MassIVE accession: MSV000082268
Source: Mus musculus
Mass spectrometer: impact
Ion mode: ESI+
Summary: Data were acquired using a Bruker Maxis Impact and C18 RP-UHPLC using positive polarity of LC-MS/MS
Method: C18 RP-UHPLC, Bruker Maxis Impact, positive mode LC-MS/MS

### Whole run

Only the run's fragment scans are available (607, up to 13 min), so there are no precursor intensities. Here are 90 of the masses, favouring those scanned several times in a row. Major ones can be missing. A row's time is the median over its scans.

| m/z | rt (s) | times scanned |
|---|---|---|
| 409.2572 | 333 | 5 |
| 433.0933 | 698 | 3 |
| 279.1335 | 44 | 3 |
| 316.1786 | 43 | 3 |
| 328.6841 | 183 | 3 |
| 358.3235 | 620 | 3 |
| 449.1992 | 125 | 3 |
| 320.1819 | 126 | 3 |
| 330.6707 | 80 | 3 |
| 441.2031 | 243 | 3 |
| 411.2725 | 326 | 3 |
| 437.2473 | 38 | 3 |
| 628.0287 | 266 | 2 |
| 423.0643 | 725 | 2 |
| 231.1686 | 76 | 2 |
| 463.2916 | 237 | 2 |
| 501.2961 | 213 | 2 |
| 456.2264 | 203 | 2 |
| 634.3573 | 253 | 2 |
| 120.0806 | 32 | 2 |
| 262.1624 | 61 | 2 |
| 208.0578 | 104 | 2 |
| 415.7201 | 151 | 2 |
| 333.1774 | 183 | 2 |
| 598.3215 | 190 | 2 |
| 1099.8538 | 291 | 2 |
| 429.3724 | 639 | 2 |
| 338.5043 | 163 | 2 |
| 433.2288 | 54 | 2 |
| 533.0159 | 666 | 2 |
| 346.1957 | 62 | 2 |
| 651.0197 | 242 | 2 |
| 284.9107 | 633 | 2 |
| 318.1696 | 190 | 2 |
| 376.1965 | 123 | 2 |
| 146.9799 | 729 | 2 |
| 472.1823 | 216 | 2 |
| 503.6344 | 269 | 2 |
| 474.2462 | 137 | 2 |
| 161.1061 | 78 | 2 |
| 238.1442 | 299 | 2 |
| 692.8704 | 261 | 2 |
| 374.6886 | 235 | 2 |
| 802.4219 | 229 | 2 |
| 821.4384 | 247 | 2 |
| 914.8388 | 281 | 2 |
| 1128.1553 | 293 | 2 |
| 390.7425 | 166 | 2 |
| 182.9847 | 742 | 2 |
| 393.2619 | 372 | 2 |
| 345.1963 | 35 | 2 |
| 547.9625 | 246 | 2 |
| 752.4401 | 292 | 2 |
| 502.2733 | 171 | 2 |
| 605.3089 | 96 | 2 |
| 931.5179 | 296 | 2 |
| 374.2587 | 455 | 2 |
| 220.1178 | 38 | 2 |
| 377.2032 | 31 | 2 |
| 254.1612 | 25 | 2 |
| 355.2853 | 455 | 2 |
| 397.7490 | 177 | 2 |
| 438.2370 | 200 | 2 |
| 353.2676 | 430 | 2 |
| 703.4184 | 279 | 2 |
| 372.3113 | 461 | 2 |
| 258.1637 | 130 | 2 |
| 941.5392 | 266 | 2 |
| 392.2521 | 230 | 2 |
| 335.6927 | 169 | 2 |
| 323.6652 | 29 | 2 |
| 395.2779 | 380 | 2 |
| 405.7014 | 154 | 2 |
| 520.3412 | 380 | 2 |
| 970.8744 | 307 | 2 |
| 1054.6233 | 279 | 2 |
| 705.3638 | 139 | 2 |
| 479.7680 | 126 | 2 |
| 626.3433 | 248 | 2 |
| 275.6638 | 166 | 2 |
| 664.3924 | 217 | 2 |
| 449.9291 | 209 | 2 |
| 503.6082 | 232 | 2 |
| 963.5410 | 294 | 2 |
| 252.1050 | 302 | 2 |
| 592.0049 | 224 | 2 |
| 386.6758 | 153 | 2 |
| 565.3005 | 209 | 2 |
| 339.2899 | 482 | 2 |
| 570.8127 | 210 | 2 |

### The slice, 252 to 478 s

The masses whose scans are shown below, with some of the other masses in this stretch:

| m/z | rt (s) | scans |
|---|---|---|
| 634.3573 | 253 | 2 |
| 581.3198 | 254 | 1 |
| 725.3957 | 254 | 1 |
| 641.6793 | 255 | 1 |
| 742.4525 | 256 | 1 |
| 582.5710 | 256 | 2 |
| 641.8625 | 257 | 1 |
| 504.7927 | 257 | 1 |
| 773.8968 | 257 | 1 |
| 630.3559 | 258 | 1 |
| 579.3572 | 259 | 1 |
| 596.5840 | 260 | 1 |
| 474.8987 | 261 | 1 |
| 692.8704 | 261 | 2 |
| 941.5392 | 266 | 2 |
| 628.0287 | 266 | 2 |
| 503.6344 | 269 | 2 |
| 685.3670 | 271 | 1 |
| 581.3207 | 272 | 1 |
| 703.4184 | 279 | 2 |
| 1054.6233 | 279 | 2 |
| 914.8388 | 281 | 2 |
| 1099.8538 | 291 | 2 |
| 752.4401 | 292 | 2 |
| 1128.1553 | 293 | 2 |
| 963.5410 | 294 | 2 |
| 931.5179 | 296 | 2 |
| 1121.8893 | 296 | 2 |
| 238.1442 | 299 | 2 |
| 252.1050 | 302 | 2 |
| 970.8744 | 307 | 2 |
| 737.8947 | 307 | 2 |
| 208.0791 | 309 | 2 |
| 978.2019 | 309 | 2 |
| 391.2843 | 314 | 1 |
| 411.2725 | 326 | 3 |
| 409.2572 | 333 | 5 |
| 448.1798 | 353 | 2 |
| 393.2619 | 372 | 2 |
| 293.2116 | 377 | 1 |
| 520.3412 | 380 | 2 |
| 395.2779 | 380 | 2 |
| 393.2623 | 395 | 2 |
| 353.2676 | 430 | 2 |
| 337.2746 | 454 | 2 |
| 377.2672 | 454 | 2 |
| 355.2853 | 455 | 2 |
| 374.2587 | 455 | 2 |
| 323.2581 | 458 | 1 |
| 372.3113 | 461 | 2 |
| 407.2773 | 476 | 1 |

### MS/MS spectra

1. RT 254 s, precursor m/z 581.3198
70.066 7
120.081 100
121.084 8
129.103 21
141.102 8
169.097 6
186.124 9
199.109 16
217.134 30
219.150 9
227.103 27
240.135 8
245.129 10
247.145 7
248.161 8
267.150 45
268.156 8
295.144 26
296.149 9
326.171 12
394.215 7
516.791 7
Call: By mass alone: 70.066 C4H8N+. No confident formula. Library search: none.

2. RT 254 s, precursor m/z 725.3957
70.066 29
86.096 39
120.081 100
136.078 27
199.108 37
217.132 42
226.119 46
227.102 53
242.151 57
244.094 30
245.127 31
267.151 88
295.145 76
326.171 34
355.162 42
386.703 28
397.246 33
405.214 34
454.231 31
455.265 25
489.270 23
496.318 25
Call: By mass alone: 86.096 C5H12N+, 70.066 C4H8N+. No confident formula. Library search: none.

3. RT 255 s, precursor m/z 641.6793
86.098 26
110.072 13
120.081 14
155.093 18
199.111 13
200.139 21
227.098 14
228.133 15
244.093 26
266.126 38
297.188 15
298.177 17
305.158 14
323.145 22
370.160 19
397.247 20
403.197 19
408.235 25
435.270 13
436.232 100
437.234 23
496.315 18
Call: No confident formula. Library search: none.

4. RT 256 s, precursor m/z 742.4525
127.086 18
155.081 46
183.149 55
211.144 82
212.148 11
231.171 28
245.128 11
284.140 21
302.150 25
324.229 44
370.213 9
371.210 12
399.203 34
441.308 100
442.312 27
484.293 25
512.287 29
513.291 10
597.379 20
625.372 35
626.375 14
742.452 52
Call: [M+H]+ of C38H59N7O8; a weak lead is CCC(C)C(NC(=O)C(NC(=O)C1CCCN1C(=O)C(Cc1ccccc1)NC(=O)C1CCCN1C(=O)CN)C(C)CC)C(=O)NC(C(=O)O)C(C)C or something close to it. Class: Polypeptides.
Candidates for C38H59N7O8 [M+H]+, with the chance of each:
  0.42 CCC(C)C(NC(=O)C(NC(=O)C1CCCN1C(=O)C(Cc1ccccc1)NC(=O)C1CCCN1C(=O)CN)C(C)CC)C(=O)NC(C(=O)O)C(C)C
  0.12 CCC(C)C(NC(=O)C1CCCN1C(=O)C(Cc1ccccc1)NC(=O)C1CCCN1C(=O)CN)C(=O)NC(CC(C)C)C(=O)NC(C(=O)O)C(C)C
  0.46 none of these
Peaks:
  m/z 127.086 C6H11N2O+
  m/z 155.081 C7H11N2O2+
  m/z 183.149 C10H19N2O+
  m/z 211.144 C11H19N2O2+
  m/z 231.171 C11H23N2O3+
  m/z 245.128 C14H17N2O2+
  m/z 284.140 C16H18N3O2+
  m/z 302.150 C16H20N3O3+
  m/z 324.229 C17H30N3O3+
  m/z 370.213 C21H28N3O3+
  m/z 512.287 C27H38N5O5+
  m/z 742.452 precursor

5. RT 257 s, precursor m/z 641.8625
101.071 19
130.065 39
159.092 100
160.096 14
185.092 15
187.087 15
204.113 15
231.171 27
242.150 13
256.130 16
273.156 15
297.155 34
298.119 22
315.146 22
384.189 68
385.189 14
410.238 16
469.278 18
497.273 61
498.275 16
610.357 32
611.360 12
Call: By mass alone: 159.092 C10H11N2+, 130.065 C9H8N+, 101.071 C4H9N2O+. No confident formula. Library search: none.

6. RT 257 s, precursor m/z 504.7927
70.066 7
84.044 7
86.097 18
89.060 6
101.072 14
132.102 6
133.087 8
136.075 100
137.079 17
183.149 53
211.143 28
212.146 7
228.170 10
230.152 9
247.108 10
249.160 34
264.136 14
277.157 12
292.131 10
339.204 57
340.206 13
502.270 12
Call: By mass alone: 101.072 C4H9N2O+, 89.060 C4H9O2+, 86.097 C5H12N+, 84.044 C4H6NO+. No confident formula. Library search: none.

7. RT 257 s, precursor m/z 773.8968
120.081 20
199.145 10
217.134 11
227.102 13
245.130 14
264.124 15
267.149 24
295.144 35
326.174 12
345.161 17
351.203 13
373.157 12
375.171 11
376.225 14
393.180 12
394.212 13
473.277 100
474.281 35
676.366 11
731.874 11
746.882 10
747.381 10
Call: Neutral losses: HCN to 746.882. No confident formula. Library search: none.

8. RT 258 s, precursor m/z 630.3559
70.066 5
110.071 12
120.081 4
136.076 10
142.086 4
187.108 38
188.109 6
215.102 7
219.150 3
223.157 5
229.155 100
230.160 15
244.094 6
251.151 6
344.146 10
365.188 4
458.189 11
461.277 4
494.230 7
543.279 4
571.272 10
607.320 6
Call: By mass alone: 136.076 C8H10NO+, 70.066 C4H8N+. No confident formula. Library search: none.

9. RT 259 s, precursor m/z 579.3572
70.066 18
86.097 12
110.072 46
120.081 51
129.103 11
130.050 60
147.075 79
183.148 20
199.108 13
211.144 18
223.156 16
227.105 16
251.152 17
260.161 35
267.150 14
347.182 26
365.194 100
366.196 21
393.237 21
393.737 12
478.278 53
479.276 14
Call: By mass alone: 147.075 C5H11N2O3+, 130.050 C5H8NO3+, 86.097 C5H12N+. No confident formula. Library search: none.

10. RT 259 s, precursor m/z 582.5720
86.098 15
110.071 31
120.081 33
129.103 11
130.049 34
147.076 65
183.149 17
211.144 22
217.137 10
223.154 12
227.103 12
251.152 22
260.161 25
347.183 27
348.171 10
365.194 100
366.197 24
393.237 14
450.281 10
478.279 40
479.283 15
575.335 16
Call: By mass alone: 147.076 C5H11N2O3+, 130.049 C5H8NO3+. No confident formula. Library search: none.

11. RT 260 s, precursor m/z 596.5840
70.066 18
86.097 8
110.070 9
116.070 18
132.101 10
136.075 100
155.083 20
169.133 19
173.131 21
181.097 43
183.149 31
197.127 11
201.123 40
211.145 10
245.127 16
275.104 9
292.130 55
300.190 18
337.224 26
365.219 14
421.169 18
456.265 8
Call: By mass alone: 116.070 C5H10NO2+, 86.097 C5H12N+, 70.066 C4H8N+. No confident formula. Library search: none.

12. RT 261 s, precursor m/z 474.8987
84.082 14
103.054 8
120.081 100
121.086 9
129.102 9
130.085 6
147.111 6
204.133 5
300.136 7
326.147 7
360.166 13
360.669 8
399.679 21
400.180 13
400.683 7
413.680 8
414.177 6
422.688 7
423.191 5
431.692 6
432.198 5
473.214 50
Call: By mass alone: 103.054 C8H7+, 84.082 C5H10N+. No confident formula. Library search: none.

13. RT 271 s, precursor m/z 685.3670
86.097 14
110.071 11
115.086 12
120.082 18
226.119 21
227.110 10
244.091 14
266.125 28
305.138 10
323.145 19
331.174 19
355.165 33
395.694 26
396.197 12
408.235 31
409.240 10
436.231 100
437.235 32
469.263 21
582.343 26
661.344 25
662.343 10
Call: By mass alone: 115.086 C5H11N2O+, 86.097 C5H12N+. No confident formula. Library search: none.

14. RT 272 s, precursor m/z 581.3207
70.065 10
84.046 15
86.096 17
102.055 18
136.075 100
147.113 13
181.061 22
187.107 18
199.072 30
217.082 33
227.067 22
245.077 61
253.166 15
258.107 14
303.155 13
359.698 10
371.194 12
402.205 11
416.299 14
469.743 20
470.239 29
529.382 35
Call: By mass alone: 102.055 C4H8NO2+, 86.096 C5H12N+, 70.065 C4H8N+. No confident formula. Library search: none.

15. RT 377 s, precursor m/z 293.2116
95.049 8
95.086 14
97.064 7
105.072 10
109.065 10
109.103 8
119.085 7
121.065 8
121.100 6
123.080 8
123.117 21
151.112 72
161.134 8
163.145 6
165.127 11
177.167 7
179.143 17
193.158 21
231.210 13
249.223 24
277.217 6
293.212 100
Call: Composition C18H29O3+; not identified further.
Peaks:
  m/z 95.049 C6H7O+
  m/z 95.086 C7H11+
  m/z 97.064 C6H9O+
  m/z 109.065 C7H9O+
  m/z 119.085 C9H11+
  m/z 121.065 C8H9O+
  m/z 121.100 C9H13+
  m/z 123.080 C8H11O+
  m/z 123.117 C9H15+
  m/z 151.112 C10H15O+
  m/z 165.127 C11H17O+
  m/z 179.143 C12H19O+
  m/z 193.158 C13H21O+
  m/z 231.210 C17H27+ (CH2O3 lost)
  m/z 249.223 C17H29O+ (CO2 lost)
  m/z 293.212 precursor

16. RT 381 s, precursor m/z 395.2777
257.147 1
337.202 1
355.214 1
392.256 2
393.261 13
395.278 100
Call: Candidate ion formulas, none certain: C23H39O5+ 0.20. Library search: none.

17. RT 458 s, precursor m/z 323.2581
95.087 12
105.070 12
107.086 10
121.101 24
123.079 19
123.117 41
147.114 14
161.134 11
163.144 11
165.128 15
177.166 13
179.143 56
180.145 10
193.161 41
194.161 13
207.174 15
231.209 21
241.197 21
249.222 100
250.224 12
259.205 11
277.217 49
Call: Composition C20H35O3+; not identified further. May be an in-source fragment.
Peaks:
  m/z 105.070 C8H9+
  m/z 107.086 C8H11+
  m/z 121.101 C9H13+
  m/z 123.117 C9H15+
  m/z 165.128 C11H17O+
  m/z 179.143 C12H19O+
  m/z 207.174 C14H23O+
  m/z 231.209 C17H27+ (C3H8O3 lost)
  m/z 241.197 C18H25+
  m/z 249.222 C17H29O+ (C3H6O2 lost)
  m/z 259.205 C18H27O+
  m/z 277.217 C18H29O2+ (C2H6O lost)

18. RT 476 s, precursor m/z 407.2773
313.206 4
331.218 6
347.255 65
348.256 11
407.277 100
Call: Best ion formula, uncertain: C22H40NaO5+.
Peaks:
  m/z 347.255 C20H36NaO3+ (C2H4O2 lost)
  m/z 407.277 precursor

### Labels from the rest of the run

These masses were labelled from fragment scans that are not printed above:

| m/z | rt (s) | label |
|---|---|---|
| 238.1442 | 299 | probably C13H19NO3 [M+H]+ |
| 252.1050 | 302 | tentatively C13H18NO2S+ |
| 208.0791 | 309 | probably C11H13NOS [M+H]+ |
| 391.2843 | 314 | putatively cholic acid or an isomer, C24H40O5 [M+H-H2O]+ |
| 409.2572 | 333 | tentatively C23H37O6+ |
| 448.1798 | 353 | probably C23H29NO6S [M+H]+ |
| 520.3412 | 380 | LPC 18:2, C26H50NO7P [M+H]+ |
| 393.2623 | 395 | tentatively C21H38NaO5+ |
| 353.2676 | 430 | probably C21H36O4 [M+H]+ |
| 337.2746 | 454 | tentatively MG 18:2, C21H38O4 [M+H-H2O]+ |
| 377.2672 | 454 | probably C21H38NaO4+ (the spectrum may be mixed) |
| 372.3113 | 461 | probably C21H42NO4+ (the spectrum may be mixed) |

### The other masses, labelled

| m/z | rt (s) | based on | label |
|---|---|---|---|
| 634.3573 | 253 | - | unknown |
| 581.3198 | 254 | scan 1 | unknown |
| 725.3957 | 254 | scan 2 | unknown |
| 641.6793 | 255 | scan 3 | unknown |
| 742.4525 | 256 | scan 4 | tentatively CCC(C)C(NC(=O)C(NC(=O)C1CCCN1C(=O)C(Cc1ccccc1)NC(=O)C1CCCN1C(=O)CN)C(C)CC)C(=O)NC(C(=O)O)C(C)C or an isomer, C38H59N7O8 [M+H]+ |
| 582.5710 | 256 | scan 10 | unknown |
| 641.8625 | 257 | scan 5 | unknown |
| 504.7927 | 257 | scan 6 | unknown |
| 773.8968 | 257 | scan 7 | unknown |
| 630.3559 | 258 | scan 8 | unknown |
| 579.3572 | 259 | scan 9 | unknown |
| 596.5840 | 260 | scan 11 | unknown |
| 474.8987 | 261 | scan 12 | unknown |
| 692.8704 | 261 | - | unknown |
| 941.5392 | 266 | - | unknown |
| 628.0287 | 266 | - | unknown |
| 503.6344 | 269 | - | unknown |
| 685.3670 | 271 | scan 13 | unknown |
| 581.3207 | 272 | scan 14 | unknown |
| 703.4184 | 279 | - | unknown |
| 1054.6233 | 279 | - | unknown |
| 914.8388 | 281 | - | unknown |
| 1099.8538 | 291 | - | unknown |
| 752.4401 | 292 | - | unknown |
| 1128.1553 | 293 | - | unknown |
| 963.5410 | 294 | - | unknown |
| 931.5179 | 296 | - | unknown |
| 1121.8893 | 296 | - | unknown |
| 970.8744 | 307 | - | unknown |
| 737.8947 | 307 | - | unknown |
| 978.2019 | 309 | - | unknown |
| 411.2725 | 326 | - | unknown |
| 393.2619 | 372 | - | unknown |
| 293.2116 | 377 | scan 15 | C18H29O3+ |
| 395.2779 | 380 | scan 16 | unknown |
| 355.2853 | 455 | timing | probably [M+H]+ of the molecule that gives 337.2746 (tentatively MG 18:2) |
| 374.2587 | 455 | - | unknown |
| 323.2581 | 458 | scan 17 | C20H35O3+ |
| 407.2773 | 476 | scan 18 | tentatively C22H40NaO5+ |

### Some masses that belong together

- At 454 s, 2 masses probably come from one molecule, tentatively MG 18:2 (C21H38O4): 337.2746 [M+H-H2O]+ and 355.2853 [M+H]+.